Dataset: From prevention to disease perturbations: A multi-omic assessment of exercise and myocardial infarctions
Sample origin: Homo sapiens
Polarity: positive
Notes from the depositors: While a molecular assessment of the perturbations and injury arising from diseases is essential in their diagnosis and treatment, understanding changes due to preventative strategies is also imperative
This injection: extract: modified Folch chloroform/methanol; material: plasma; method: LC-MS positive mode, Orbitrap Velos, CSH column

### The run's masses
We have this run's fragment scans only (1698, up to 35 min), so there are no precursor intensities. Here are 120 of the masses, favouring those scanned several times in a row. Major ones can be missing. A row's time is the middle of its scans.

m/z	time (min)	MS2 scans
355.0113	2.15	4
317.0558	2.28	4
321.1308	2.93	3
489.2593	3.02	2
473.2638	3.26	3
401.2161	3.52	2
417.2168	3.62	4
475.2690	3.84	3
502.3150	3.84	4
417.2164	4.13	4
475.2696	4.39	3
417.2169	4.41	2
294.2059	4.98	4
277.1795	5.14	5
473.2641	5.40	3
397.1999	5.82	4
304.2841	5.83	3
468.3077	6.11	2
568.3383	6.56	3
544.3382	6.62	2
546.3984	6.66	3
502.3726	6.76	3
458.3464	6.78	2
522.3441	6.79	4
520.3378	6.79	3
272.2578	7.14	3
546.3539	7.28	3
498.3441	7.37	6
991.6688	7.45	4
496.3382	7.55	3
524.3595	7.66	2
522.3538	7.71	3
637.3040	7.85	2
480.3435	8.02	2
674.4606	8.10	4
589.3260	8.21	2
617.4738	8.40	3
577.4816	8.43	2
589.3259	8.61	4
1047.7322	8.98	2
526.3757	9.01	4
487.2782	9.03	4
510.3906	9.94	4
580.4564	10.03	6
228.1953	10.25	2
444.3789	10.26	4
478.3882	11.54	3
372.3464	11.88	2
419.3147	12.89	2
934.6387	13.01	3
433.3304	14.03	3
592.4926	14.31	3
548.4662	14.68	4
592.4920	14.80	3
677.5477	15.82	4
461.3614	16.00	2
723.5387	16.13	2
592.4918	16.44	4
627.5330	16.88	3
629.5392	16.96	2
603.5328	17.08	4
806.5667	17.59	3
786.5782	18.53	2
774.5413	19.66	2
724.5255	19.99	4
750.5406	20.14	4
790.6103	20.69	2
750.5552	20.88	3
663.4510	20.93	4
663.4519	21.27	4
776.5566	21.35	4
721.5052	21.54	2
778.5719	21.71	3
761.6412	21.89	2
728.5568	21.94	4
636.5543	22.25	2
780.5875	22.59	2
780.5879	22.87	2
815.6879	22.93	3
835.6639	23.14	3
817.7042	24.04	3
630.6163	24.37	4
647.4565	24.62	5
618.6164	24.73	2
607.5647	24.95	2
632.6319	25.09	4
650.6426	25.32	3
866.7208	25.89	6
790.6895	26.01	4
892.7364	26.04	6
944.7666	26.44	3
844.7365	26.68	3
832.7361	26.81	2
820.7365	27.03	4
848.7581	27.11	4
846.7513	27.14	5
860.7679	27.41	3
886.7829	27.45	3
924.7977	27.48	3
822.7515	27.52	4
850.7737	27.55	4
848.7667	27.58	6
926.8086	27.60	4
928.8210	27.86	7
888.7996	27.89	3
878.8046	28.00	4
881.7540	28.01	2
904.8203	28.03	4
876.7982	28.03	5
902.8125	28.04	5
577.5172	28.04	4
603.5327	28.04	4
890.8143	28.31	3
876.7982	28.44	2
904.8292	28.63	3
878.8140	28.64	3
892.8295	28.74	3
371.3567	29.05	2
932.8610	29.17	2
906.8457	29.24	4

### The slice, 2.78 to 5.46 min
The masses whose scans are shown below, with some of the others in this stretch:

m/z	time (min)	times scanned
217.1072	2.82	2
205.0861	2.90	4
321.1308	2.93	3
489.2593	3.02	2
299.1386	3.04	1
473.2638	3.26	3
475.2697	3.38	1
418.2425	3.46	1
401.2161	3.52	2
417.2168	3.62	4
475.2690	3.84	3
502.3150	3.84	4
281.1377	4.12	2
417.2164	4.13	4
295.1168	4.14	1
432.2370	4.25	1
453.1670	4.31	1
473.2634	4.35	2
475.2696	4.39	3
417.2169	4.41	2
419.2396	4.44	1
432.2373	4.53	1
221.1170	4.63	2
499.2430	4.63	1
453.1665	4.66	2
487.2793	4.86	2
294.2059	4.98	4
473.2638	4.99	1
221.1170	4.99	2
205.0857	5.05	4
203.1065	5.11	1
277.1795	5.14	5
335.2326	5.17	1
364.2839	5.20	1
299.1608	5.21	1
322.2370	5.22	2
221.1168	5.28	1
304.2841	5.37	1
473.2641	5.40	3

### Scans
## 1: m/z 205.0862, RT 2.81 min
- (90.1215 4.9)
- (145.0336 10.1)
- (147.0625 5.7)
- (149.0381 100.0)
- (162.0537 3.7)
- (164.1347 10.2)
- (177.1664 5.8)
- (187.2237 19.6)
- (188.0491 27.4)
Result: Tentative composition C12H13O3+. This scan alone may not settle the call.

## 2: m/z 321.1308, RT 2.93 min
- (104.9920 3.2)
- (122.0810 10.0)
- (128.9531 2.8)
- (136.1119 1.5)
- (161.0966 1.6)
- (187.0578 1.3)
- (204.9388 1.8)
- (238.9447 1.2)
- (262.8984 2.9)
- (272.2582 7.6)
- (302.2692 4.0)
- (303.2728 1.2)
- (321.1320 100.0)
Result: By mass alone: 136.1119 C9H14N+, 122.0810 C4H12NO3+.

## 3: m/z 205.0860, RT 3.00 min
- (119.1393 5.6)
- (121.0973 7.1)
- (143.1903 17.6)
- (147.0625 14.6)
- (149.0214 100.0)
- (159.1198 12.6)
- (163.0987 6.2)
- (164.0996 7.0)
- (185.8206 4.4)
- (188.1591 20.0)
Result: Tentative composition C12H13O3+. Possibly formed in the source. Some main peaks are unassigned, so the spectrum may be mixed.

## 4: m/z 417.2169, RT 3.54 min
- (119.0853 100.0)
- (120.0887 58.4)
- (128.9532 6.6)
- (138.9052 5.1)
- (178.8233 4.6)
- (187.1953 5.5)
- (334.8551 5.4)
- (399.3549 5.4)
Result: Formula candidates: C26H29N2O3+, score 0.15. By mass alone: 119.0853 C9H11+.

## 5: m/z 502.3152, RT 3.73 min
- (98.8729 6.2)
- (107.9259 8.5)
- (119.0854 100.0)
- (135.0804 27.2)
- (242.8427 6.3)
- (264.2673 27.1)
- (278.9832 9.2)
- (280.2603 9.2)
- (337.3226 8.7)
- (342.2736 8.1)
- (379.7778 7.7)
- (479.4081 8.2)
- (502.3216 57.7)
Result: By mass alone: 135.0804 C9H11O+, 119.0854 C9H11+.

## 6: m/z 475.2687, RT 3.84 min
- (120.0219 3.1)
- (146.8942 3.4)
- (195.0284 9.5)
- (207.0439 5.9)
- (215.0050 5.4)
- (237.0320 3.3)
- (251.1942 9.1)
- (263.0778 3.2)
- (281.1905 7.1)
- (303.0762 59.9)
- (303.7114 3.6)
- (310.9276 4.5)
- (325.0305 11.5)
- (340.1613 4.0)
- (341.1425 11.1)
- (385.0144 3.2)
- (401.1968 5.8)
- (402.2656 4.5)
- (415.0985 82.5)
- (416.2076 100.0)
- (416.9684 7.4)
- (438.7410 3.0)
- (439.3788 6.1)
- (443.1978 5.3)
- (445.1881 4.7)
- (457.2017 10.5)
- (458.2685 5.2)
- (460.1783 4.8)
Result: Tentative composition C28H35N4O3+. This scan alone may not settle the call.
Annotated peaks: 416.2076 = C26H28N2O3+•; 401.1968 = C24H25N4O2+ loss of C4H10O; 303.0762 = C18H11N2O3+; 281.1905 = C20H25O+

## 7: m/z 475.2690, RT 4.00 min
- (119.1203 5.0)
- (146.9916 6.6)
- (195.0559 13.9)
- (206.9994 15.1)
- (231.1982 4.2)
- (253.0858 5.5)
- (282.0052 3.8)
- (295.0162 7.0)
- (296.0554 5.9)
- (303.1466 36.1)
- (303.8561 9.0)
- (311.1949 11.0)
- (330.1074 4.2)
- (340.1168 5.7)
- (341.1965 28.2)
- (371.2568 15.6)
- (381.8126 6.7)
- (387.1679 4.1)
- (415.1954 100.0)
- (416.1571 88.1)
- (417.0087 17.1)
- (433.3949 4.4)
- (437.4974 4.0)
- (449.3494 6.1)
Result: Tentative composition C28H35N4O3+. This scan alone may not settle the call. Some main peaks are unassigned, so the spectrum may be mixed.

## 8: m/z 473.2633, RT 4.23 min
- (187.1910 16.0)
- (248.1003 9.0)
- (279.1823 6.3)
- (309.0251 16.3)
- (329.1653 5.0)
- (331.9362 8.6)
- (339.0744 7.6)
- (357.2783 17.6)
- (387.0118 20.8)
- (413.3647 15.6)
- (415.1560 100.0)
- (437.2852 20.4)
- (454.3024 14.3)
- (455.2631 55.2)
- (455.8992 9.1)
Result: Tentative composition C26H37N2O6+. This scan alone may not settle the call. Some main peaks are unassigned, so the spectrum may be mixed.

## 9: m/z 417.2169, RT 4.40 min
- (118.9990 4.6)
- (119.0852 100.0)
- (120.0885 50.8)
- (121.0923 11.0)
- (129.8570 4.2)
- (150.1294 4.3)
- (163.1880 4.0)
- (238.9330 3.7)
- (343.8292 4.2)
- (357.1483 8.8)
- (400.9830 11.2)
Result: Formula candidates: C26H29N2O3+, score 0.19. By mass alone: 119.0852 C9H11+.

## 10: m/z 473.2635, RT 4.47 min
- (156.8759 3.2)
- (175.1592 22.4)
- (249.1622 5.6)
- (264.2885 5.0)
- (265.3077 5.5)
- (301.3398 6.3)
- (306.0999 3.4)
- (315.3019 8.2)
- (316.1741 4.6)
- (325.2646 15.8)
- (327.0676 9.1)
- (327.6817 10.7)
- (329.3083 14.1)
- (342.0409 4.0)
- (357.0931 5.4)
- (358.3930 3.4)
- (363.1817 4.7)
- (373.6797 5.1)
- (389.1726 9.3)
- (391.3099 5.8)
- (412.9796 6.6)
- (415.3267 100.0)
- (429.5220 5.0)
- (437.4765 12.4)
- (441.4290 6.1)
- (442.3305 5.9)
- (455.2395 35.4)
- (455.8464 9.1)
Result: Tentative composition C26H37N2O6+. This scan alone may not settle the call. Some main peaks are unassigned, so the spectrum may be mixed.

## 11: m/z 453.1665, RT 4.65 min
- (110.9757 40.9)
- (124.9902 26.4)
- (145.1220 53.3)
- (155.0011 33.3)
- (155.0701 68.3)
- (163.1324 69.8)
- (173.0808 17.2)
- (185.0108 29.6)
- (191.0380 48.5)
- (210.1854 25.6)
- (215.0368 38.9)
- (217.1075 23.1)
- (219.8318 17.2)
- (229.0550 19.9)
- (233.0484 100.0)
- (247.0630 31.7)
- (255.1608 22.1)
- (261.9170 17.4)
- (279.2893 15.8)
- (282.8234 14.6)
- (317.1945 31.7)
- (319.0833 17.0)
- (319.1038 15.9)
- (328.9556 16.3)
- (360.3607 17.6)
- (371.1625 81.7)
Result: By mass alone: 163.1324 C8H19O3+, 155.0701 C8H11O3+, 145.1220 C8H17O2+.

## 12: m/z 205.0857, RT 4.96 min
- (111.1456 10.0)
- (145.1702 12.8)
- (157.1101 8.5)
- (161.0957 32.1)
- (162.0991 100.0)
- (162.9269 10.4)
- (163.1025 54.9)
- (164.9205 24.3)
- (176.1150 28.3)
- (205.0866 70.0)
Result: Tentative composition C12H13O3+. This scan alone may not settle the call.

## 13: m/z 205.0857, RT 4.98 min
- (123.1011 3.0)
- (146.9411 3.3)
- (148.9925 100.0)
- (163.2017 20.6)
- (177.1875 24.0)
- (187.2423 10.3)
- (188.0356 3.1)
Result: Tentative composition C12H13O3+. This scan alone may not settle the call. Some main peaks are unassigned, so the spectrum may be mixed.

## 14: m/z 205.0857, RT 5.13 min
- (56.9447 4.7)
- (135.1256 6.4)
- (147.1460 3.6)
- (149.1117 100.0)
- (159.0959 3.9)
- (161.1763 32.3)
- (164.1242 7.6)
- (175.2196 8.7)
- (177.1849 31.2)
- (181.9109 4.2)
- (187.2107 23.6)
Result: Tentative composition C12H13O3+. This scan alone may not settle the call. Some main peaks are unassigned, so the spectrum may be mixed.

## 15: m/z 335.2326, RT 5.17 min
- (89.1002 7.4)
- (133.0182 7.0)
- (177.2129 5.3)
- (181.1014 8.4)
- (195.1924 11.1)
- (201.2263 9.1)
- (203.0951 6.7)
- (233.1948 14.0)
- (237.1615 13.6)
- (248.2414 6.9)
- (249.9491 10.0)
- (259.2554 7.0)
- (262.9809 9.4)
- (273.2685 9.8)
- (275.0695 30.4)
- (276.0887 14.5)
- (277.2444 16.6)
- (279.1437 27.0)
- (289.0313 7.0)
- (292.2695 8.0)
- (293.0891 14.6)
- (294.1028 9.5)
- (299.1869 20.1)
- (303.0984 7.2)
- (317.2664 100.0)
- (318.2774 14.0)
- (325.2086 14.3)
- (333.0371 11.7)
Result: Tentative composition C19H31N2O3+. This scan alone may not settle the call. Some main peaks are unassigned, so the spectrum may be mixed.

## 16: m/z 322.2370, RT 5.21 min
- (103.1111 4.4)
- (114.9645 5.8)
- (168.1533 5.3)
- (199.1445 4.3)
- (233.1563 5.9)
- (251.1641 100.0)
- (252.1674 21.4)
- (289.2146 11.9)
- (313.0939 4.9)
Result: Tentative composition C19H32NO3+.
Annotated peaks: 251.1641 = C15H23O3+ loss of C4H9N; 103.1111 = C6H15O+

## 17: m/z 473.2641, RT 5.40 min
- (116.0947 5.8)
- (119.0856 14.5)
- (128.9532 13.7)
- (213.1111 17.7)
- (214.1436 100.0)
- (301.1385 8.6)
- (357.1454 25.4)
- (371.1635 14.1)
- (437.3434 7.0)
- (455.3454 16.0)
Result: Tentative composition C26H37N2O6+. Likely class: Carboxylic acids and derivatives. This scan alone may not settle the call.
Annotated peaks: 357.1454 = C19H21N2O5+; 301.1385 = C13H21N2O6+; 214.1436 = C11H20NO3+; 213.1111 = C11H17O4+; 119.0856 = C9H11+

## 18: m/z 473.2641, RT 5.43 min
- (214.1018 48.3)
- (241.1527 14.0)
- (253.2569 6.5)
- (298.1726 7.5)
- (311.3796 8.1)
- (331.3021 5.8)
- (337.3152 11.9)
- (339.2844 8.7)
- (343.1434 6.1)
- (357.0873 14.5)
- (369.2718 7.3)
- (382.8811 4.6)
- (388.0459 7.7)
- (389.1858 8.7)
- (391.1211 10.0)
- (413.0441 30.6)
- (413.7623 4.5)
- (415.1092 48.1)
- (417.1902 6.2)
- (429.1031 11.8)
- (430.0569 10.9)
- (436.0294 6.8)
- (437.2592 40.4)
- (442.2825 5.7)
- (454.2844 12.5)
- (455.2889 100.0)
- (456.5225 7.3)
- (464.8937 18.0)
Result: Tentative composition C26H37N2O6+. This scan alone may not settle the call. Some main peaks are unassigned, so the spectrum may be mixed.

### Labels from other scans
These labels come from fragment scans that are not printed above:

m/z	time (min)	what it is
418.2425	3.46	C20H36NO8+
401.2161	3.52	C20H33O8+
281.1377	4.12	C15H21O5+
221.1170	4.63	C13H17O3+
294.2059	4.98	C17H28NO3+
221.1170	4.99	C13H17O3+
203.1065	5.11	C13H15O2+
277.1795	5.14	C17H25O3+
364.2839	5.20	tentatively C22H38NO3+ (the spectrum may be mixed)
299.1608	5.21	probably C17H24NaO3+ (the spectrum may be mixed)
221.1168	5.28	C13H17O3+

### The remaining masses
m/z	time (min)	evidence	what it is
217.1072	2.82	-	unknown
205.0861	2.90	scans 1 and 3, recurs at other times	tentatively C12H13O3+ (perhaps background, or a peak's tail)
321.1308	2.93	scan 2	unknown
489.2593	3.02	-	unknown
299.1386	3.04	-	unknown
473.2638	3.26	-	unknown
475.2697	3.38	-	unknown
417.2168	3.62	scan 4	unknown
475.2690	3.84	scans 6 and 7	tentatively C28H35N4O3+
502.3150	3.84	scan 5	unknown
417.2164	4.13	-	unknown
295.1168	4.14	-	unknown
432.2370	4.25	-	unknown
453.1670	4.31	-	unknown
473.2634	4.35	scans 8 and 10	tentatively C26H37N2O6+ (the spectrum may be mixed)
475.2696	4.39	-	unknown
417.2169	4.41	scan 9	unknown
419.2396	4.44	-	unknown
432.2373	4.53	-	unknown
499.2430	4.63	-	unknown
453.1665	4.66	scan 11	unknown
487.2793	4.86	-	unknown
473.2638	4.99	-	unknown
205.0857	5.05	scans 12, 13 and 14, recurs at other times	tentatively C12H13O3+ (perhaps background, or a peak's tail)
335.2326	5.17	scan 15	tentatively C19H31N2O3+ (the spectrum may be mixed)
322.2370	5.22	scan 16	tentatively C19H32NO3+
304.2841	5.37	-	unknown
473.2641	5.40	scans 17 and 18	tentatively C26H37N2O6+